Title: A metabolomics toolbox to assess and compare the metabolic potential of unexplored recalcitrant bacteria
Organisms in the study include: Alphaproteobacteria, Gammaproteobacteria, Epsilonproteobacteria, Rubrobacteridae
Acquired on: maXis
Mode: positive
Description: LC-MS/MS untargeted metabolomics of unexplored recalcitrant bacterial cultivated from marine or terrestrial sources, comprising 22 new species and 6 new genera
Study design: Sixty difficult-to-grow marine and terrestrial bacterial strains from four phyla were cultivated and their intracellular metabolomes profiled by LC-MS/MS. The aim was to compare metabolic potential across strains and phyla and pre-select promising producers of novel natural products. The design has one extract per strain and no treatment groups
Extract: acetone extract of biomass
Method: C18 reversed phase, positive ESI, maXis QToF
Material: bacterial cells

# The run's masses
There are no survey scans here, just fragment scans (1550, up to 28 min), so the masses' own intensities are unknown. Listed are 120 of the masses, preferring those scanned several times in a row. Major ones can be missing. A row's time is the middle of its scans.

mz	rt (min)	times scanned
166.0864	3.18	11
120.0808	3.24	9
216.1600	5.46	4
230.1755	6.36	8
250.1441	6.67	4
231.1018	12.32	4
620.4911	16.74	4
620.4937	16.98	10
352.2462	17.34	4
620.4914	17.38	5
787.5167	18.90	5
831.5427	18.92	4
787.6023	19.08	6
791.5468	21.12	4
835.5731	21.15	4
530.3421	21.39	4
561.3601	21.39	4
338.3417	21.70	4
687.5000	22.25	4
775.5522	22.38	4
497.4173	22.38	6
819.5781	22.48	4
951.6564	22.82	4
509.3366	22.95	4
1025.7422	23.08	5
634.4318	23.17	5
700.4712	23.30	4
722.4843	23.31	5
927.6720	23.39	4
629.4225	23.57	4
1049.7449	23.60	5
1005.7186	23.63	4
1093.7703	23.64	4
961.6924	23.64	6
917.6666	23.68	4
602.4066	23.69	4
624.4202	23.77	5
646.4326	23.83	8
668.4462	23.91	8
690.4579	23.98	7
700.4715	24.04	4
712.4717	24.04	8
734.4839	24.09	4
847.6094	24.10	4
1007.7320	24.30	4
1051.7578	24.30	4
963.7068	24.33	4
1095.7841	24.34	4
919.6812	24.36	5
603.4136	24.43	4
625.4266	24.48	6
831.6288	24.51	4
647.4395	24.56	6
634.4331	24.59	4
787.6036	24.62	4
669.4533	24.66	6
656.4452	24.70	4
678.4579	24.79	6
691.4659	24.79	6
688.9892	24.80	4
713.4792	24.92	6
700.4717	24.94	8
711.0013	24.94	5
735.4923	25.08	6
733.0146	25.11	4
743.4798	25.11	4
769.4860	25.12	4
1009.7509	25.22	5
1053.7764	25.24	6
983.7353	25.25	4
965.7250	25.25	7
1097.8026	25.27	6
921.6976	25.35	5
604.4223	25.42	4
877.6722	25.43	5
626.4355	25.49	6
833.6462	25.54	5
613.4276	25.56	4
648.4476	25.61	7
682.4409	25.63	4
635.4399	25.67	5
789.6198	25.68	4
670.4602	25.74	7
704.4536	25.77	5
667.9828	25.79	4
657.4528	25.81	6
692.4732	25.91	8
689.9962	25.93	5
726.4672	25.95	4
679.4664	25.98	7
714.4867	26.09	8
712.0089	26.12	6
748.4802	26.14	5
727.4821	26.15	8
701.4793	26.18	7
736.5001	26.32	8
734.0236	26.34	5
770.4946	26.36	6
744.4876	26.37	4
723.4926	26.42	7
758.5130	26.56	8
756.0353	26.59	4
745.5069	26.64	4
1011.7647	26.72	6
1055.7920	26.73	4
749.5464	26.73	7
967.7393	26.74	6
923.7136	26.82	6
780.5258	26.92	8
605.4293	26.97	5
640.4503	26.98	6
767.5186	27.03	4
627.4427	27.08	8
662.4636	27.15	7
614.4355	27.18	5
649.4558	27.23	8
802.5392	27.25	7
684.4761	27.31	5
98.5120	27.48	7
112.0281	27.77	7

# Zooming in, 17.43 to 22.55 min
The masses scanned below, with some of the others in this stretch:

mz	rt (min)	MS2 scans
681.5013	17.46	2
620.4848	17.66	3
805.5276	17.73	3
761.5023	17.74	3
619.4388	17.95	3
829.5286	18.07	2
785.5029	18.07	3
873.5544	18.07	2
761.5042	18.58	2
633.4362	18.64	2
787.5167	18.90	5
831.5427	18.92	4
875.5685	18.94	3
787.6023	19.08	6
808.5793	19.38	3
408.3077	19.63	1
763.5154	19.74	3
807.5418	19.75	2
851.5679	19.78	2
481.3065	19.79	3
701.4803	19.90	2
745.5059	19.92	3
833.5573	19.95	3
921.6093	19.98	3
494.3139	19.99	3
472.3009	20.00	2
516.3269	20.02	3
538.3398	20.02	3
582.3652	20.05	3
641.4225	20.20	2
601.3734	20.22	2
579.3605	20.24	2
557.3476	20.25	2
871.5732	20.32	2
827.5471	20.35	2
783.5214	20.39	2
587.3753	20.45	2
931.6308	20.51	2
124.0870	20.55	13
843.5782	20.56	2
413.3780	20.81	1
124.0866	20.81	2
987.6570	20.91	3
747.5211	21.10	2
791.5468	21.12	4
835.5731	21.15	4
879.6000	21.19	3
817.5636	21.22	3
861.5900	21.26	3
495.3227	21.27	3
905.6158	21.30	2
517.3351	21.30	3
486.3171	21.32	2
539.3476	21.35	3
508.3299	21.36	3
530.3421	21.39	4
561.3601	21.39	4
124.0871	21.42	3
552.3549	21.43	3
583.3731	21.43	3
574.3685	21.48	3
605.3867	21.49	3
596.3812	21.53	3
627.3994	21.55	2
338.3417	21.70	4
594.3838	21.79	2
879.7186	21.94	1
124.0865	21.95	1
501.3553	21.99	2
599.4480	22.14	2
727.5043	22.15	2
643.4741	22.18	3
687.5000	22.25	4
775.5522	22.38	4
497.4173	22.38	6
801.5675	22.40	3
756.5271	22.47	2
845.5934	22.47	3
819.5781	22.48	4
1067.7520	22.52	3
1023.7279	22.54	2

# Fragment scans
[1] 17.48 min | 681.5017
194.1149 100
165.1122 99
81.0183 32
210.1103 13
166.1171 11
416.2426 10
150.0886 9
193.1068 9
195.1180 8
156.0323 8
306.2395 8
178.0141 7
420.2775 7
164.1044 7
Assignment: C36H70N2NaO8+; most likely C18H35NO4 as [2M+Na]+. No structure assigned. Another ion of the same compound would help confirm this.
Peak assignments: 150.0886: C7H13NNaO+; 164.1044: C8H15NNaO+; 165.1122: C7H17O4+; 193.1068: C8H17O5+; 194.1149: C9H17NNaO2+

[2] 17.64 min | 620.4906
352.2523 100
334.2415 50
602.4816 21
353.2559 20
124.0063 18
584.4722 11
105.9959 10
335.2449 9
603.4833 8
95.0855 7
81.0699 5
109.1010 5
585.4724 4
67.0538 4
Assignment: Precursor loses H2O to 602.4816, 2 H2O to 584.4722.

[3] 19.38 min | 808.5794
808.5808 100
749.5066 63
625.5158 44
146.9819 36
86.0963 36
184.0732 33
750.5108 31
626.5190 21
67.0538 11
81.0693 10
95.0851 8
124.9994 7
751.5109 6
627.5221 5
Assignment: Ion formula C44H84NNaO8P+; adduct and structure open. Likely class: Glycerophospholipids.
Peak assignments: 67.0538: C5H7+; 86.0963: C5H12N+; 95.0851: C7H11+; 146.9819: C2H5NaO4P+; 749.5066: C41H75NaO8P+ (loss of C3H9N); 808.5808: precursor

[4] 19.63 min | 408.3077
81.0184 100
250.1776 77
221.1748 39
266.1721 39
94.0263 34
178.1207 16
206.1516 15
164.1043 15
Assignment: Ranked ion formulas (unconfirmed): C24H42NO4+ 0.16.

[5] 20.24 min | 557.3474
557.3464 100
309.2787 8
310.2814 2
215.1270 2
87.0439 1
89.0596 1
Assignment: By mass alone: 89.0596 C4H9O2+, 87.0439 C4H7O2+.

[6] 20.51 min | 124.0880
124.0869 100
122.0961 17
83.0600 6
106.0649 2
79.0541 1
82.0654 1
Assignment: Tentative composition C6H10N3+.

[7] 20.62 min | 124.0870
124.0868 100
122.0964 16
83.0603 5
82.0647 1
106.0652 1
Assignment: Tentative composition C6H10N3+.

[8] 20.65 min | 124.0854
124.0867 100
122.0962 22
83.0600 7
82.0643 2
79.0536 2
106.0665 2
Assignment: Tentative composition C6H10N3+.

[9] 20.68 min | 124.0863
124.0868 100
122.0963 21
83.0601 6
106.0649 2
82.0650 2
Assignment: Ion formula C6H10N3+; adduct and structure open. A better scan would help confirm this.

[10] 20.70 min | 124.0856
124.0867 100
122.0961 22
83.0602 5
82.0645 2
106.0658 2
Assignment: Ion formula C6H10N3+; adduct and structure open. A better scan would help confirm this.

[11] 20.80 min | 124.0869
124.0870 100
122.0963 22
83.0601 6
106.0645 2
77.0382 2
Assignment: Tentative composition C6H10N3+.

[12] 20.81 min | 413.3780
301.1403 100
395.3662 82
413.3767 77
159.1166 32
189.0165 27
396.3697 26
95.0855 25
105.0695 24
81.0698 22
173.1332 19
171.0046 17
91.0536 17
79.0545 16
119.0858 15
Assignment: Precursor loses H2O to 395.3662.

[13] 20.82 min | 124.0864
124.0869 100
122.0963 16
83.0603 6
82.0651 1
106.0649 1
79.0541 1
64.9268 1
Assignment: Tentative composition C6H10N3+.

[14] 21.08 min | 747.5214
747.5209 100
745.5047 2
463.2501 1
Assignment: Ion formula C38H76NaO12+; adduct and structure open. Another ion of the same compound would help confirm this.

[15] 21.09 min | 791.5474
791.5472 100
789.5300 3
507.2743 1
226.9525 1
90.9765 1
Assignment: Ion formula C40H80NaO13+; adduct and structure open. Another ion of the same compound would help confirm this.

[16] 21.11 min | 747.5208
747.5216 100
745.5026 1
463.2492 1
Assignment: Ion formula C38H76NaO12+; adduct and structure open. Another ion of the same compound would help confirm this.

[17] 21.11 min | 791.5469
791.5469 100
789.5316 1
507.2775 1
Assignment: Ion formula C40H80NaO13+; adduct and structure open. Another ion of the same compound would help confirm this.

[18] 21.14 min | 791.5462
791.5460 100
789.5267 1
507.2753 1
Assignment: Ion formula C40H80NaO13+; adduct and structure open. Another ion of the same compound would help confirm this.

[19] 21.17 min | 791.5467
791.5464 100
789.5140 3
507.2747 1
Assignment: Tentative composition C40H80NaO13+. Another ion of the same compound would help confirm this.

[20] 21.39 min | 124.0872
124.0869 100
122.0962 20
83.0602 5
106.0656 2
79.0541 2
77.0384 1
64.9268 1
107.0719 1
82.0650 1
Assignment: Tentative composition C6H10N3+.

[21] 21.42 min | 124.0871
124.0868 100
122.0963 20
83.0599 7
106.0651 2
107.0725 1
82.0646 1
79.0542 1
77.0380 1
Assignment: Tentative composition C6H10N3+.

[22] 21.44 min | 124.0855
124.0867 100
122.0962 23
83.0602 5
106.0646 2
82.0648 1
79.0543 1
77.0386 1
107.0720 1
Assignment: Tentative composition C6H10N3+. A better scan would help confirm this.

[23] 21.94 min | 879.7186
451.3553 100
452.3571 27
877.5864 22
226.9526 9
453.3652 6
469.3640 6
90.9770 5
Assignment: Tentative composition C58H96NaO4+. Another ion of the same compound would help confirm this.
Peak assignments: 453.3652: C29H50NaO2+

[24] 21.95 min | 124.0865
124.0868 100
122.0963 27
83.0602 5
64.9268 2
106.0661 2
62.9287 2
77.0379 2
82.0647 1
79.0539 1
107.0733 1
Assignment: Tentative composition C6H10N3+.

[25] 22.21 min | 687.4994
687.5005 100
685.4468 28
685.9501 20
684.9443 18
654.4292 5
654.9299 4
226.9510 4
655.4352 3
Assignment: Reads as inorganic or metal-containing ion.

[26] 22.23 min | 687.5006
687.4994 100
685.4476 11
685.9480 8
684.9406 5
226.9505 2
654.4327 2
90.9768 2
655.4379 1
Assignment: Reads as inorganic or metal-containing ion.

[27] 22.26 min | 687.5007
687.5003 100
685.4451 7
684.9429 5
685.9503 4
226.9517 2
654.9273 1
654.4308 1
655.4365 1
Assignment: Reads as inorganic or metal-containing ion.

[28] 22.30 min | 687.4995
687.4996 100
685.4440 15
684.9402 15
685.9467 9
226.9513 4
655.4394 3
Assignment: Reads as inorganic or metal-containing ion.

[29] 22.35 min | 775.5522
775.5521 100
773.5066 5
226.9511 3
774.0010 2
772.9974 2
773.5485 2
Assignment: Tentative composition C40H80NaO12+. Another ion of the same compound would help confirm this.

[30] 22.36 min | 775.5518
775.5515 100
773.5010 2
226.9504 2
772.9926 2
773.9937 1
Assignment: Tentative composition C40H80NaO12+. Another ion of the same compound would help confirm this.

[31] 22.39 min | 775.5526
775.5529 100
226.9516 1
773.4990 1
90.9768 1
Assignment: Tentative composition C40H80NaO12+. Another ion of the same compound would help confirm this.

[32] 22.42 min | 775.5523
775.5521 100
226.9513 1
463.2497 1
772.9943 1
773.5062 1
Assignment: Tentative composition C40H80NaO12+. Another ion of the same compound would help confirm this.

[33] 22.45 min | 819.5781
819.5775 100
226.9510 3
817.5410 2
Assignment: Tentative composition C42H84NaO13+. Another ion of the same compound would help confirm this.

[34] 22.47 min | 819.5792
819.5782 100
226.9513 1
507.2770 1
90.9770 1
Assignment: Tentative composition C42H84NaO13+. Another ion of the same compound would help confirm this.

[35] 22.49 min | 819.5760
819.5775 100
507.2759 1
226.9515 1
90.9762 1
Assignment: Tentative composition C42H84NaO13+. Another ion of the same compound would help confirm this.

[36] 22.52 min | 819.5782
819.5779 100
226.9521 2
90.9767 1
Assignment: Tentative composition C42H84NaO13+. Another ion of the same compound would help confirm this.

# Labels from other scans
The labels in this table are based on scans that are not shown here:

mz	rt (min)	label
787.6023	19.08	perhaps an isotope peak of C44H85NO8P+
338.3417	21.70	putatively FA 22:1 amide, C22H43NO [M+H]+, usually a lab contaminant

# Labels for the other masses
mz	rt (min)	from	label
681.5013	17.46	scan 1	probably C18H35NO4 [2M+Na]+
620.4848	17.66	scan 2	not assigned
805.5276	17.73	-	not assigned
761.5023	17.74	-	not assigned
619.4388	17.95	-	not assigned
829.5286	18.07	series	probably a PEG-type polymer or detergent, in a series 44.026 Da apart in neutral mass
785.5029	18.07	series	probably a PEG-type polymer or detergent, in a series 44.026 Da apart in neutral mass
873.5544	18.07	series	probably a PEG-type polymer or detergent, in a series 44.026 Da apart in neutral mass
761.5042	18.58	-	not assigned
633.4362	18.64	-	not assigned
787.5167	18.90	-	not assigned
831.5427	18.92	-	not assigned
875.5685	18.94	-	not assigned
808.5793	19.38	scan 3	C44H84NNaO8P+
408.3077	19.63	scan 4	not assigned
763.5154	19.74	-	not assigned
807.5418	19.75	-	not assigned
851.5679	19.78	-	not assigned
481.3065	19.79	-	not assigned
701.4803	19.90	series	probably a PEG-type polymer or detergent, in a series 44.026 Da apart in neutral mass
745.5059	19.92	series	probably a PEG-type polymer or detergent, in a series 44.026 Da apart in neutral mass
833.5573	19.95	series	probably a PEG-type polymer or detergent, in a series 44.026 Da apart in neutral mass
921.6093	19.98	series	probably a PEG-type polymer or detergent, in a series 44.026 Da apart in neutral mass
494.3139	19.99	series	probably a PEG-type polymer or detergent, in a series 44.026 Da apart in neutral mass
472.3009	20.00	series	probably a PEG-type polymer or detergent, in a series 44.026 Da apart in neutral mass
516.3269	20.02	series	probably a PEG-type polymer or detergent, in a series 44.026 Da apart in neutral mass
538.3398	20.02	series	probably a PEG-type polymer or detergent, in a series 44.026 Da apart in neutral mass
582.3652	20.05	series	probably a PEG-type polymer or detergent, in a series 44.026 Da apart in neutral mass
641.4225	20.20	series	probably a PEG-type polymer or detergent, in a series 44.026 Da apart in neutral mass
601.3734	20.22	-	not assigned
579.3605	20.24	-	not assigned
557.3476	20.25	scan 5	not assigned
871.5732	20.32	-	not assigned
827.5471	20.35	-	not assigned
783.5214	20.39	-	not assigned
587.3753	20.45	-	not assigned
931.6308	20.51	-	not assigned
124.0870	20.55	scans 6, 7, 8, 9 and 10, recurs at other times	tentatively C6H10N3+ (perhaps background, or a peak's tail)
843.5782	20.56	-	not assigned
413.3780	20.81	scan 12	not assigned
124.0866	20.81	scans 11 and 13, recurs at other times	tentatively C6H10N3+ (perhaps background, or a peak's tail)
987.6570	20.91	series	probably a PEG-type polymer or detergent, in a series 44.026 Da apart in neutral mass
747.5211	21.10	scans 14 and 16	probably C38H76NaO12+
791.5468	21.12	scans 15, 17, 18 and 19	probably C40H80NaO13+
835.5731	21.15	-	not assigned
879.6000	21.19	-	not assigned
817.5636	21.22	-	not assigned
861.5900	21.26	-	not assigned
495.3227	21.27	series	probably a PEG-type polymer or detergent, in a series 44.026 Da apart in neutral mass
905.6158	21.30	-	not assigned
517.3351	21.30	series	probably a PEG-type polymer or detergent, in a series 44.026 Da apart in neutral mass
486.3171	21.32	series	probably a PEG-type polymer or detergent, in a series 44.026 Da apart in neutral mass
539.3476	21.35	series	probably a PEG-type polymer or detergent, in a series 44.026 Da apart in neutral mass
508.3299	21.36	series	probably a PEG-type polymer or detergent, in a series 44.026 Da apart in neutral mass
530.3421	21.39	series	probably a PEG-type polymer or detergent, in a series 44.026 Da apart in neutral mass
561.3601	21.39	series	probably a PEG-type polymer or detergent, in a series 44.026 Da apart in neutral mass
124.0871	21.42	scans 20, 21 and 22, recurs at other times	tentatively C6H10N3+ (perhaps background, or a peak's tail)
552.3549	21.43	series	probably a PEG-type polymer or detergent, in a series 44.026 Da apart in neutral mass
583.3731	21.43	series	probably a PEG-type polymer or detergent, in a series 44.026 Da apart in neutral mass
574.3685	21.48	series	probably a PEG-type polymer or detergent, in a series 44.026 Da apart in neutral mass
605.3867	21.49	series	probably a PEG-type polymer or detergent, in a series 44.026 Da apart in neutral mass
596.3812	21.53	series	probably a PEG-type polymer or detergent, in a series 44.026 Da apart in neutral mass
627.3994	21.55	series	probably a PEG-type polymer or detergent, in a series 44.026 Da apart in neutral mass
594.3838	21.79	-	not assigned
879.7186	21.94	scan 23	tentatively C58H96NaO4+
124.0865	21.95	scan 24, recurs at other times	tentatively C6H10N3+ (perhaps background, or a peak's tail)
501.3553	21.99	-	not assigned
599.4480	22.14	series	probably a PEG-type polymer or detergent, in a series 44.026 Da apart in neutral mass
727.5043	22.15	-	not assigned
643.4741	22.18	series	probably a PEG-type polymer or detergent, in a series 44.026 Da apart in neutral mass
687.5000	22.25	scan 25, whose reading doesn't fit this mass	probably a PEG-type polymer or detergent, in a series 44.026 Da apart in neutral mass
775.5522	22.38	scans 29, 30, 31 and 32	tentatively C40H80NaO12+, in a PEG-type series, so probably a contaminant
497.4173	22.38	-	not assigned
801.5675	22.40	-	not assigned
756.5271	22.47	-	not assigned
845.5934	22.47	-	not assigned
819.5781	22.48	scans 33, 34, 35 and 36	tentatively C42H84NaO13+, in a PEG-type series, so probably a contaminant
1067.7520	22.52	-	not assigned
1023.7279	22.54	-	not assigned